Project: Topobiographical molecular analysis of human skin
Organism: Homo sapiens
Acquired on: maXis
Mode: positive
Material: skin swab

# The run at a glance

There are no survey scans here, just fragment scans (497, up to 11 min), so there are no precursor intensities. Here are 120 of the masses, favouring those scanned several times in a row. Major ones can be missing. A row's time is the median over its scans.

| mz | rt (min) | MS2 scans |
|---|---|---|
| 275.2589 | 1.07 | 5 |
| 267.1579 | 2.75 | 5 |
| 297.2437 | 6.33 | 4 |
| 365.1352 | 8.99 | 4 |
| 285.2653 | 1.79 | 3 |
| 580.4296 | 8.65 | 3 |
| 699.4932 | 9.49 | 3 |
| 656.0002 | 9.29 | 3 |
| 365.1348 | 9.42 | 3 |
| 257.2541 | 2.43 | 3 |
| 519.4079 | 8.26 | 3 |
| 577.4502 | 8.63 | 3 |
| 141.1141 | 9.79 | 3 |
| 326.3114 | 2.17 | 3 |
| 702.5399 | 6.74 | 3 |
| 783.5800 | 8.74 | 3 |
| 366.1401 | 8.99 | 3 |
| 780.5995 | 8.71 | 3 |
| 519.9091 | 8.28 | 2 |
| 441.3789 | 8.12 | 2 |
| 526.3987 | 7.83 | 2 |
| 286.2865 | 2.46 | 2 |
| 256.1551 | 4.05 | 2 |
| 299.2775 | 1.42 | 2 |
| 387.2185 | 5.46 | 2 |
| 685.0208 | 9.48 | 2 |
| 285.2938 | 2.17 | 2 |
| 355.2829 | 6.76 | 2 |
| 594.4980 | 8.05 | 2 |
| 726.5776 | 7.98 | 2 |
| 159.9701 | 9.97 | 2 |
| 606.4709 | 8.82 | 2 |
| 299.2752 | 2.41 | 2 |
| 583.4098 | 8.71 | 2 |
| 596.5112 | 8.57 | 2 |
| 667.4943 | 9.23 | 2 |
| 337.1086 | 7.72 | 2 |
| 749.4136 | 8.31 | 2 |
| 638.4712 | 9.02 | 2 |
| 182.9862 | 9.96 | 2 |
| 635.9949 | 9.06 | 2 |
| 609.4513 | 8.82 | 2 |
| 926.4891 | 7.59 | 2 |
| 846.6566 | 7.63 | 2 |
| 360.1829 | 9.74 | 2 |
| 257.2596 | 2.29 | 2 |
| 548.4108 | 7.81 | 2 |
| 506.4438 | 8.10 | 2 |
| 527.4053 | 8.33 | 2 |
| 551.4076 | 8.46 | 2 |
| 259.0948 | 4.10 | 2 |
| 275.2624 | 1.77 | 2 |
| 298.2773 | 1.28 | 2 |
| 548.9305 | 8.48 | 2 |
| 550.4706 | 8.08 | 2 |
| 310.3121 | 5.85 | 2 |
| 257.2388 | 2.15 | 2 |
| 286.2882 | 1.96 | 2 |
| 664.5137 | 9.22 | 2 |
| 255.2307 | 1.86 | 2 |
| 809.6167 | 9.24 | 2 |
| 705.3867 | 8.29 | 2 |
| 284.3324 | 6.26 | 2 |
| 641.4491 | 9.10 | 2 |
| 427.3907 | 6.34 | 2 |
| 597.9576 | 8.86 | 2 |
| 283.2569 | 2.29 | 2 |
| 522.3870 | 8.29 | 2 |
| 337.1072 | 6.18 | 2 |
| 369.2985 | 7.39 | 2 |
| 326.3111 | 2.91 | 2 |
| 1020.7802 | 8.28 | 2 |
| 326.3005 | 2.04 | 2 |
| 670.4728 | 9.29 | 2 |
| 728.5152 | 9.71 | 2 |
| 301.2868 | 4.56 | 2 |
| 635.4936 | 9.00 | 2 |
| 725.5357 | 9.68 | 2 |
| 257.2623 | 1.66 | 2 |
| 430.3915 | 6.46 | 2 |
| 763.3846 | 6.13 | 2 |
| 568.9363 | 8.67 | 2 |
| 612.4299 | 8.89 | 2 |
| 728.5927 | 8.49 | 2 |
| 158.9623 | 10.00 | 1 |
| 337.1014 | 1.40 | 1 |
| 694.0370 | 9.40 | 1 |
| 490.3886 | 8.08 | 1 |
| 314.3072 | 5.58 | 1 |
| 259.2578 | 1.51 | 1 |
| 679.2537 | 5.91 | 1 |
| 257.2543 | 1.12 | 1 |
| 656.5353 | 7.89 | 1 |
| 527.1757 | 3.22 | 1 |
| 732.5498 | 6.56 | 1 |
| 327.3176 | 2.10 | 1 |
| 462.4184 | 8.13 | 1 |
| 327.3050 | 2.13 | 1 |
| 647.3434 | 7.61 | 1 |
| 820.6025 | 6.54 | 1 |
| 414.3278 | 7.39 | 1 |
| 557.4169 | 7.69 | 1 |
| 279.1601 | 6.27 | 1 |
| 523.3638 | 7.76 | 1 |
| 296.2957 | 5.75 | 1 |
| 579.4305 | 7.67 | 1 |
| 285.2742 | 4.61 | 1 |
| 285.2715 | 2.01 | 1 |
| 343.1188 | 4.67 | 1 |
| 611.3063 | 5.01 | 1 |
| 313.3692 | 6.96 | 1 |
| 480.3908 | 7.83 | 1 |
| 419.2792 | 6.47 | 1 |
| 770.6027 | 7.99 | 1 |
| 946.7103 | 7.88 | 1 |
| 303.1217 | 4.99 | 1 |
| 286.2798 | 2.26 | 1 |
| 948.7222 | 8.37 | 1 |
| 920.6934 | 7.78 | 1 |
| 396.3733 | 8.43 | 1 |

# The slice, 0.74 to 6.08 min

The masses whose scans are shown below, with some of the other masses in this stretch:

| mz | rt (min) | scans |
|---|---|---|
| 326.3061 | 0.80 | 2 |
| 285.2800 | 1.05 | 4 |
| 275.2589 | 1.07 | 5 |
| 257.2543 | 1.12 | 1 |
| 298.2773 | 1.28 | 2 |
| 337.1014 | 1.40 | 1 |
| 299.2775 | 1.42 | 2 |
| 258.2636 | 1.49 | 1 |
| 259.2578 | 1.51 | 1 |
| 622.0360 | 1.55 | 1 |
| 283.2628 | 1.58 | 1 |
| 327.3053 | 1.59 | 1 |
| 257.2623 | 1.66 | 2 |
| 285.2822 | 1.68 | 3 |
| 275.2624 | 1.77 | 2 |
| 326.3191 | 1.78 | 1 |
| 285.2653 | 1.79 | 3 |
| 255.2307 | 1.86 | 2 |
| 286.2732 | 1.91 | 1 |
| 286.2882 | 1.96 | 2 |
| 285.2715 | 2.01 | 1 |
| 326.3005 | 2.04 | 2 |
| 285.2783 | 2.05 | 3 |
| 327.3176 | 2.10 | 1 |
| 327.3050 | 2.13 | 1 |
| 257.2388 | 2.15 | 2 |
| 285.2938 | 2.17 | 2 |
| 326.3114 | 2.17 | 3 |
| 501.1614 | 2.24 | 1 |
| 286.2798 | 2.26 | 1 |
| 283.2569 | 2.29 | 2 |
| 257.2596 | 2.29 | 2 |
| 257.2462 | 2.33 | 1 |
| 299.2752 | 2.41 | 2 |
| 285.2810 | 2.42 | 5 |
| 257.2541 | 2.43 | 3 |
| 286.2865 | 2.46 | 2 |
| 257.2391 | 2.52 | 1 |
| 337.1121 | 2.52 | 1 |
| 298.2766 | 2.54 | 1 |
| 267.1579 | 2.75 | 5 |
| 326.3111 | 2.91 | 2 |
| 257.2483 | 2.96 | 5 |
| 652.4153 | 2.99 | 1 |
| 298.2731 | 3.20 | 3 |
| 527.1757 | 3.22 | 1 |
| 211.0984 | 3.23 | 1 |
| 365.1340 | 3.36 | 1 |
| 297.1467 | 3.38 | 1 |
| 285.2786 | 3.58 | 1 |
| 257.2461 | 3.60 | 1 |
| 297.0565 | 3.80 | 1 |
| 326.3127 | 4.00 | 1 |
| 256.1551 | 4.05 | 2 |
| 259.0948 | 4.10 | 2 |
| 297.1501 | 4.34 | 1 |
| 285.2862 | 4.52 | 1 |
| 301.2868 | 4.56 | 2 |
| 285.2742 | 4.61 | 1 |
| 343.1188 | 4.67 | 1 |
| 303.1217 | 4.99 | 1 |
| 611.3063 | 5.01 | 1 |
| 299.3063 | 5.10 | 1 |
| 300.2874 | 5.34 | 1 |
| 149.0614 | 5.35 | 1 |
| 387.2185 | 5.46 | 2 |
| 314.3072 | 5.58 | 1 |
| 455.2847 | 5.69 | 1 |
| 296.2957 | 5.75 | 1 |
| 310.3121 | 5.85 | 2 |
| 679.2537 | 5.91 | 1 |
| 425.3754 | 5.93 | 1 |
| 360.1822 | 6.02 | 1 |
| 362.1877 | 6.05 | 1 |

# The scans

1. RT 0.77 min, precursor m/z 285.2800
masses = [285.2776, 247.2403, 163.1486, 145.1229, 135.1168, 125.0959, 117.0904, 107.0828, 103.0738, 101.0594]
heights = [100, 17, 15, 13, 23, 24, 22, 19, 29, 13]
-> Tentatively Methyl heptadecanoate, CCCCCCCCCCCCCCCCC(=O)OC or a related isomer (C18H36O2, [M+H]+).

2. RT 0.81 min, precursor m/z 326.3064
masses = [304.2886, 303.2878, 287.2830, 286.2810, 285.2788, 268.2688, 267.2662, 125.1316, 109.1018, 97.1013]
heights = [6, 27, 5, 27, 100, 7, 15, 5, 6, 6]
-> Ion formula probably C20H40NO2+. (p = 0.69).
Annotated peaks:
- 97.1013: C7H13+
- 109.1018: C8H13+
- 125.1316: C9H17+
- 267.2662: C18H35O+ (C2H5NO lost)
- 285.2788: C18H37O2+ (C2H3N lost)

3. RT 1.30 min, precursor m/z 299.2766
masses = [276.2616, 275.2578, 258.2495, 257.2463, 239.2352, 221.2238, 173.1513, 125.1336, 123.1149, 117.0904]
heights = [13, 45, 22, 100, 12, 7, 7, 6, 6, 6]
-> Ion formula probably C18H36NO2+. The selected precursor is its M+1 isotope peak. (p = 0.74)

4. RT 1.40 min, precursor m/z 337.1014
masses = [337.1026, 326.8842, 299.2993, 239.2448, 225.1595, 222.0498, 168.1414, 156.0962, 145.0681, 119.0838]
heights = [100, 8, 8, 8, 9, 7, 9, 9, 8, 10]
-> Ion formula probably C15H17N2O7+. This scan alone may not settle the call.

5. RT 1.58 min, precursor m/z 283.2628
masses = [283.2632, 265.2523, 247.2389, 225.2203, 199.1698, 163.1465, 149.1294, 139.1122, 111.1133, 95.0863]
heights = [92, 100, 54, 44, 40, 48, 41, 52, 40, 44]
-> Ion formula C18H35O2+; adduct and structure open.

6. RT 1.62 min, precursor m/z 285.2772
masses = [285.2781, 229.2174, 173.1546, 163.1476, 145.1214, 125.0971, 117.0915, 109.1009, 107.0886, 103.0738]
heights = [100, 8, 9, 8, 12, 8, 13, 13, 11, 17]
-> Ion formula probably C18H37O2+. (p = 0.81).
Annotated peaks:
- 103.0738: C5H11O2+
- 109.1009: C8H13+
- 117.0915: C6H13O2+
- 125.0971: C8H13O+
- 145.1214: C8H17O2+
- 173.1546: C10H21O2+
- 229.2174: C14H29O2+ (C4H8 lost)
- 285.2781: C18H37O2+ (precursor)

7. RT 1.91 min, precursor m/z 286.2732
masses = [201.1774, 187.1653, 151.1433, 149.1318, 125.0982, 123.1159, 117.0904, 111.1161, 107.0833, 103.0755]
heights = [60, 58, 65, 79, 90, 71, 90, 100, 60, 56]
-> Ion formula probably C17H36NO2+.

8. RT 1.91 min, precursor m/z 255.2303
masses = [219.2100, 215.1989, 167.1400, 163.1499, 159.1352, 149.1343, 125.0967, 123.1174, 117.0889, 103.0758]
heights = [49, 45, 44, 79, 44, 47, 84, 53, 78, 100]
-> Ion formula probably C16H31O2+. (p = 0.85).
Annotated peaks:
- 103.0758: C5H11O2+
- 117.0889: C6H13O2+
- 123.1174: C9H15+
- 125.0967: C8H13O+
- 159.1352: C9H19O2+ (C7H12 lost)
- 215.1989: C13H27O2+ (C3H4 lost)
- 219.2100: C16H27+ (2 H2O lost)

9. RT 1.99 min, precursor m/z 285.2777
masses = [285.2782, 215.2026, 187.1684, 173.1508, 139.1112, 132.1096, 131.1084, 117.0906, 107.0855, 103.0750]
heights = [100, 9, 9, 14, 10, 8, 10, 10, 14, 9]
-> Tentatively Methyl heptadecanoate, CCCCCCCCCCCCCCCCC(=O)OC or a related isomer (C18H36O2, [M+H]+). (p = 0.57).
Annotated peaks:
- 103.0750: C5H11O2+
- 107.0855: C8H11+
- 117.0906: C6H13O2+
- 139.1112: C9H15O+
- 173.1508: C10H21O2+
- 187.1684: C11H23O2+ (C7H14 lost)
- 285.2782: C18H37O2+ (precursor)

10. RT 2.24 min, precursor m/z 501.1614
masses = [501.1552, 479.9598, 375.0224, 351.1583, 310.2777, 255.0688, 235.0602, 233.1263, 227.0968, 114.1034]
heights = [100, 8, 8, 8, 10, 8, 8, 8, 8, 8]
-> Ion formula probably C20H30NaO13+. This ion alone may not settle the call.

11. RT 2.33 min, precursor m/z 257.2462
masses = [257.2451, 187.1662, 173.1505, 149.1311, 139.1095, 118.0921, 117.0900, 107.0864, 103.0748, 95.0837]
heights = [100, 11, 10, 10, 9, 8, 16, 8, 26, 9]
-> Ion formula probably C16H33O2+. (p = 0.85).
Possible structures for C16H32O2 [M+H]+ (probability):
- Methyl pentadecanoate, CCCCCCCCCCCCCCC(=O)OC: 23%
- something else: 77%
Annotated peaks:
- 95.0837: C7H11+
- 103.0748: C5H11O2+
- 107.0864: C8H11+
- 117.0900: C6H13O2+
- 139.1095: C9H15O+
- 187.1662: C11H23O2+ (C5H10 lost)
- 257.2451: C16H33O2+ (precursor)

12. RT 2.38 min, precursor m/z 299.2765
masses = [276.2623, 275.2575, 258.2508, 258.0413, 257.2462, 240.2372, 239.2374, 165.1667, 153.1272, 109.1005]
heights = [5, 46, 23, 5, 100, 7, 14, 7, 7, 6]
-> Ion formula probably C18H36NO2+. The selected precursor is its M+1 isotope peak. (p = 0.59)

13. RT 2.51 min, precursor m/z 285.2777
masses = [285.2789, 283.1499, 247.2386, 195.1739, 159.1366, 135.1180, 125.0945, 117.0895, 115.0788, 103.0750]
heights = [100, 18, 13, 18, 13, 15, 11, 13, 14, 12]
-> Ion formula probably C18H37O2+. This scan alone may not settle the call.

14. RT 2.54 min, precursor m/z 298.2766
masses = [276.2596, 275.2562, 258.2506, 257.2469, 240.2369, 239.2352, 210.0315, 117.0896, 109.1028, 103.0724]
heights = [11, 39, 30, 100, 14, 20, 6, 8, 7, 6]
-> Ion formula probably C18H36NO2+. This scan alone may not settle the call. (p = 0.77).
Annotated peaks:
- 117.0896: C6H13O2+
- 239.2352: C16H31O+ (C2H5NO lost)
- 257.2469: C16H33O2+ (C2H3N lost)

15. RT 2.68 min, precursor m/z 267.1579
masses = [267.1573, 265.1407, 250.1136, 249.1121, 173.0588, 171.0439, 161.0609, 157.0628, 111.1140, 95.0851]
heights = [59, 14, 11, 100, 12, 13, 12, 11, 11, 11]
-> Ion formula probably C15H23O4+. This scan alone may not settle the call. Some main peaks are unassigned, so the spectrum may be mixed.

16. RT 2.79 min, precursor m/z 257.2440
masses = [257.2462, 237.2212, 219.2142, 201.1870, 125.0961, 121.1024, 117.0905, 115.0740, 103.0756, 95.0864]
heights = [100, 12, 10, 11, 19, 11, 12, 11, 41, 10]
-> Ion formula probably C16H33O2+.

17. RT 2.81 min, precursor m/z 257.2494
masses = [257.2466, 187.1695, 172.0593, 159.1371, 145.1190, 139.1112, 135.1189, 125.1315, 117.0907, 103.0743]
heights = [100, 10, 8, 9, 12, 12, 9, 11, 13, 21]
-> Ion formula probably C16H33O2+.

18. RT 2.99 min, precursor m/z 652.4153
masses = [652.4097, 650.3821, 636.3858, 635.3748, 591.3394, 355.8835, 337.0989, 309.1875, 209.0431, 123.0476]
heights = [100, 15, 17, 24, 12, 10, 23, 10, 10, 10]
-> Ion formula probably C28H62NO15+. This scan alone may not settle the call.

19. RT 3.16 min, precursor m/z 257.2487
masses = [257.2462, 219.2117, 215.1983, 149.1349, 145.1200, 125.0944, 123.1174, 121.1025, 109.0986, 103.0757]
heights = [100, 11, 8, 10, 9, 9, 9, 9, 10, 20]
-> Ion formula probably C16H33O2+.

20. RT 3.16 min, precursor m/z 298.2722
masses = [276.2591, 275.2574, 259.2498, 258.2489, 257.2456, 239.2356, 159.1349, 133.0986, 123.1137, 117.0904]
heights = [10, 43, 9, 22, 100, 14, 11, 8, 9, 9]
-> Ion formula probably C18H36NO2+. (p = 0.66).
Annotated peaks:
- 117.0904: C6H13O2+
- 133.0986: C10H13+
- 239.2356: C16H31O+ (C2H5NO lost)
- 257.2456: C16H33O2+ (C2H3N lost)

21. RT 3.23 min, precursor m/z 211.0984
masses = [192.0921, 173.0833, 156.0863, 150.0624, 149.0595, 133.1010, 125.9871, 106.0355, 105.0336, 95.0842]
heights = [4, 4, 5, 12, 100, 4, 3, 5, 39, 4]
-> Likely 2-(2-Hydroxyethoxy)ethyl benzoate, O=C(OCCOCCO)c1ccccc1 (C11H14O4, [M+H]+). (p = 0.74). Likely class: Benzene and substituted derivatives.
Possible structures for C11H14O4 [M+H]+ (probability):
- 2-(2-Hydroxyethoxy)ethyl benzoate, O=C(OCCOCCO)c1ccccc1: 74%
- something else: 26%
Annotated peaks:
- 95.0842: C7H11+
- 105.0336: C7H5O+ benzoyl
- 133.1010: C10H13+ (CH2O4 lost)
- 149.0595: C9H9O2+ (*CCOC(=O)c1ccccc1)

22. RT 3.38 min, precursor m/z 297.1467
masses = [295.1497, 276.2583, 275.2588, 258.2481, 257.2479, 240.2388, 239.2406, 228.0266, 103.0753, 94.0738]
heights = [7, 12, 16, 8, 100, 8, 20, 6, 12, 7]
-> Ion formula probably C19H21O3+. This scan alone may not settle the call. Some main peaks are unassigned, so the spectrum may be mixed.

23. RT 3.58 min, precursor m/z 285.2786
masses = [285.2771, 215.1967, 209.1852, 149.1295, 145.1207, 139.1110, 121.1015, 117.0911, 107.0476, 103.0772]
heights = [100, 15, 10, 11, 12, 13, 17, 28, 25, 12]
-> Ion formula probably C18H37O2+.

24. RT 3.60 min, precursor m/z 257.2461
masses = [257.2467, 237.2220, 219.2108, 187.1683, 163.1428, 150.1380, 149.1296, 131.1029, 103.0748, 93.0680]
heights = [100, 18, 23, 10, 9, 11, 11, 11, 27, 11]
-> Ion formula probably C16H33O2+.

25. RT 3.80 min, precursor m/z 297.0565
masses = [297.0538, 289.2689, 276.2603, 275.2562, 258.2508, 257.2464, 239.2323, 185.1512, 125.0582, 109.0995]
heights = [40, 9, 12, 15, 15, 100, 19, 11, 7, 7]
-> Ion formula C14H15Cl2N2O+; adduct and structure open. This scan alone may not settle the call. Some main peaks are unassigned, so the spectrum may be mixed.

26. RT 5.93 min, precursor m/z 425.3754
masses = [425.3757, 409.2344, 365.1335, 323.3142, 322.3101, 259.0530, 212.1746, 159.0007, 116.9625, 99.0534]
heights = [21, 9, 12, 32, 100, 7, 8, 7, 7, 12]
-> Ion formula probably C25H49N2O3+. (p = 0.57).
Possible structures (probability):
- CCCCCCCCC=CCCCCCCCC(=O)NCCC[N+](C)(C)CC(=O)[O-] as [M+H]+: 41%
- CCCCCCCCC=CCCCCCCCC(=O)NCCC[N+](C)(C)CC(=O)O as [M]+: 7%
- something else: 52%
Annotated peaks:
- 99.0534: C4H7N2O+
- 322.3101: C21H40NO+
- 425.3757: C25H49N2O3+ (precursor)

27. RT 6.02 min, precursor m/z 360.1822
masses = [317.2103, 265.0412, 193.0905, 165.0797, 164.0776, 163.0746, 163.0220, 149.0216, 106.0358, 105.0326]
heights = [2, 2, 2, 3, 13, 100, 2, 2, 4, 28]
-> Likely Di(propylene glycol) dibenzoate, CC(COCC(C)OC(=O)c1ccccc1)OC(=O)c1ccccc1 or a close isomer (C20H22O5, [M+NH4]+). (p = 0.82). Likely class: Benzene and substituted derivatives.
Possible structures for C20H22O5 [M+NH4]+ (probability):
- Di(propylene glycol) dibenzoate, CC(COCC(C)OC(=O)c1ccccc1)OC(=O)c1ccccc1: 31%
- 2-(2-benzoyloxypropoxy)propyl benzoate, CC(COC(=O)c1ccccc1)OCC(C)OC(=O)c1ccccc1: 14%
- 2-(1-benzoyloxypropan-2-yloxy)propyl benzoate, CC(COC(=O)c1ccccc1)OC(C)COC(=O)c1ccccc1: 6%
- 3-(3-benzoyloxypropoxy)propyl benzoate, O=C(OCCCOCCCOC(=O)c1ccccc1)c1ccccc1: 4%
- something else: 45%
Annotated peaks:
- 105.0326: C7H5O+
- 163.0746: C10H11O2+

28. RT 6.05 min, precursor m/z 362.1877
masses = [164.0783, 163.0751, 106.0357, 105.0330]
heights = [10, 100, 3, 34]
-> Tentatively Di(propylene glycol) dibenzoate, CC(COCC(C)OC(=O)c1ccccc1)OC(=O)c1ccccc1 or a related isomer (C20H22O5, [M+NH4]+). The selected precursor is its M+2 isotope peak. (p = 0.56)

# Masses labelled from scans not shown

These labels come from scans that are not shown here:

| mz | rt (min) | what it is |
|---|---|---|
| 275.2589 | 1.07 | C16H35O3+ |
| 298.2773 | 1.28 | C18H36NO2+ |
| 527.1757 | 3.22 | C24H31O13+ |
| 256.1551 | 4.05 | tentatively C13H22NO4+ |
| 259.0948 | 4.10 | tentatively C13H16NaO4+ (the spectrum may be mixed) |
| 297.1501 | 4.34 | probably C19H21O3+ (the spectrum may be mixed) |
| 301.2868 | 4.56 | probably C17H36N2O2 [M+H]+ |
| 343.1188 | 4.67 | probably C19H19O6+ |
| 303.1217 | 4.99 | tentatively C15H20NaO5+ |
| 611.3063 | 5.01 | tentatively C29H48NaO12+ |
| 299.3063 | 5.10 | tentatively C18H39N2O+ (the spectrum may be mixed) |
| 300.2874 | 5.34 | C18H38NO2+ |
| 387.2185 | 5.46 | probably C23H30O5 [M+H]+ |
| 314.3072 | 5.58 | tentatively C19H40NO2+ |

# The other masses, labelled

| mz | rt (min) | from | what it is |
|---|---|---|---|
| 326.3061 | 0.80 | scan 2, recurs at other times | tentatively C20H40NO2+ (perhaps background, or a peak's tail) |
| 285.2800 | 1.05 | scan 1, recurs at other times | tentatively Methyl heptadecanoate or an isomer, C18H36O2 [M+H]+, often an added standard (perhaps background, or a peak's tail) |
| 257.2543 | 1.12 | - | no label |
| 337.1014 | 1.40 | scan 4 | tentatively C15H17N2O7+ |
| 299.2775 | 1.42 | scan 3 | perhaps an isotope peak of C18H36NO2+ |
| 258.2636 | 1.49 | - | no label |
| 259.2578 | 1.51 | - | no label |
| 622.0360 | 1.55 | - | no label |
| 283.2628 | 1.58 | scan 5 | probably C18H35O2+ |
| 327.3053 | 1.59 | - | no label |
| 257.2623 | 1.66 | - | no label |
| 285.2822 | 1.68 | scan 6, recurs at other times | tentatively C18H37O2+ (perhaps background, or a peak's tail) |
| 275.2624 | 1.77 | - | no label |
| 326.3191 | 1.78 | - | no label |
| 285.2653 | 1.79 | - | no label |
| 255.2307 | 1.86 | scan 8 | tentatively C16H31O2+ |
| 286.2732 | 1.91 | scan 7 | tentatively C17H36NO2+ |
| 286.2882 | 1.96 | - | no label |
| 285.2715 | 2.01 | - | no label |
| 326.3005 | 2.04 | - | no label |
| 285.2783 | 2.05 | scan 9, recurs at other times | tentatively Methyl heptadecanoate or an isomer, C18H36O2 [M+H]+, often an added standard (perhaps background, or a peak's tail) |
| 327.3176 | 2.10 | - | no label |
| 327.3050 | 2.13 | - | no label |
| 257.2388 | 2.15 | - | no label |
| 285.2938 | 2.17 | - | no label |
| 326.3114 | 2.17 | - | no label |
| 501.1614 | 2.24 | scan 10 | tentatively C20H30NaO13+ |
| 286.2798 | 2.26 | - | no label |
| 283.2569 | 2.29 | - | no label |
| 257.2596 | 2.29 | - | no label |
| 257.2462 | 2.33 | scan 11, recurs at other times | tentatively C16H33O2+ (perhaps background, or a peak's tail) |
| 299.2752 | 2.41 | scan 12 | perhaps an isotope peak of C18H36NO2+ |
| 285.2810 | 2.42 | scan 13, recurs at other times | tentatively C18H37O2+ (perhaps background, or a peak's tail) |
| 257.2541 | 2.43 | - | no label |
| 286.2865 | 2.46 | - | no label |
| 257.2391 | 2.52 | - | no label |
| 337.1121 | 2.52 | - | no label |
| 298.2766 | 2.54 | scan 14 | tentatively C18H36NO2+ |
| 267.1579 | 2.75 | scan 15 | tentatively C15H23O4+ (the spectrum may be mixed) |
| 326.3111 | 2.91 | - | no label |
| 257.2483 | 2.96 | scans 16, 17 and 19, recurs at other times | tentatively C16H33O2+ (perhaps background, or a peak's tail) |
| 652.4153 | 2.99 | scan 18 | tentatively C28H62NO15+ |
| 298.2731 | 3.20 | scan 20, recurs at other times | tentatively C18H36NO2+ (perhaps background, or a peak's tail) |
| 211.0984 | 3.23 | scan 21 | likely 2-(2-Hydroxyethoxy)ethyl benzoate, C11H14O4 [M+H]+, usually a lab contaminant |
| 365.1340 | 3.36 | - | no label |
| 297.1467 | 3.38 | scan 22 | tentatively C19H21O3+ (the spectrum may be mixed) |
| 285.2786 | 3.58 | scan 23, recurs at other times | tentatively C18H37O2+ (perhaps background, or a peak's tail) |
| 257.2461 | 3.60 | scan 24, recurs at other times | tentatively C16H33O2+ (perhaps background, or a peak's tail) |
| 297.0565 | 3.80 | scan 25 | probably C14H15Cl2N2O+ (the spectrum may be mixed) |
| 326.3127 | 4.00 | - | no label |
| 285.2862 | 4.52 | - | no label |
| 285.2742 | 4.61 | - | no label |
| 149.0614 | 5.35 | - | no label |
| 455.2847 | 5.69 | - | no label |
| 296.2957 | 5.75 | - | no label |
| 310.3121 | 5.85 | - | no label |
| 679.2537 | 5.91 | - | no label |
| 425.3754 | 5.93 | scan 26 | tentatively C25H49N2O3+ |
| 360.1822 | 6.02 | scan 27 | likely Di(propylene glycol) dibenzoate or an isomer, C20H22O5 [M+NH4]+, usually a lab contaminant |
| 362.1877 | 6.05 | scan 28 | perhaps an isotope peak of C20H26NO5+ |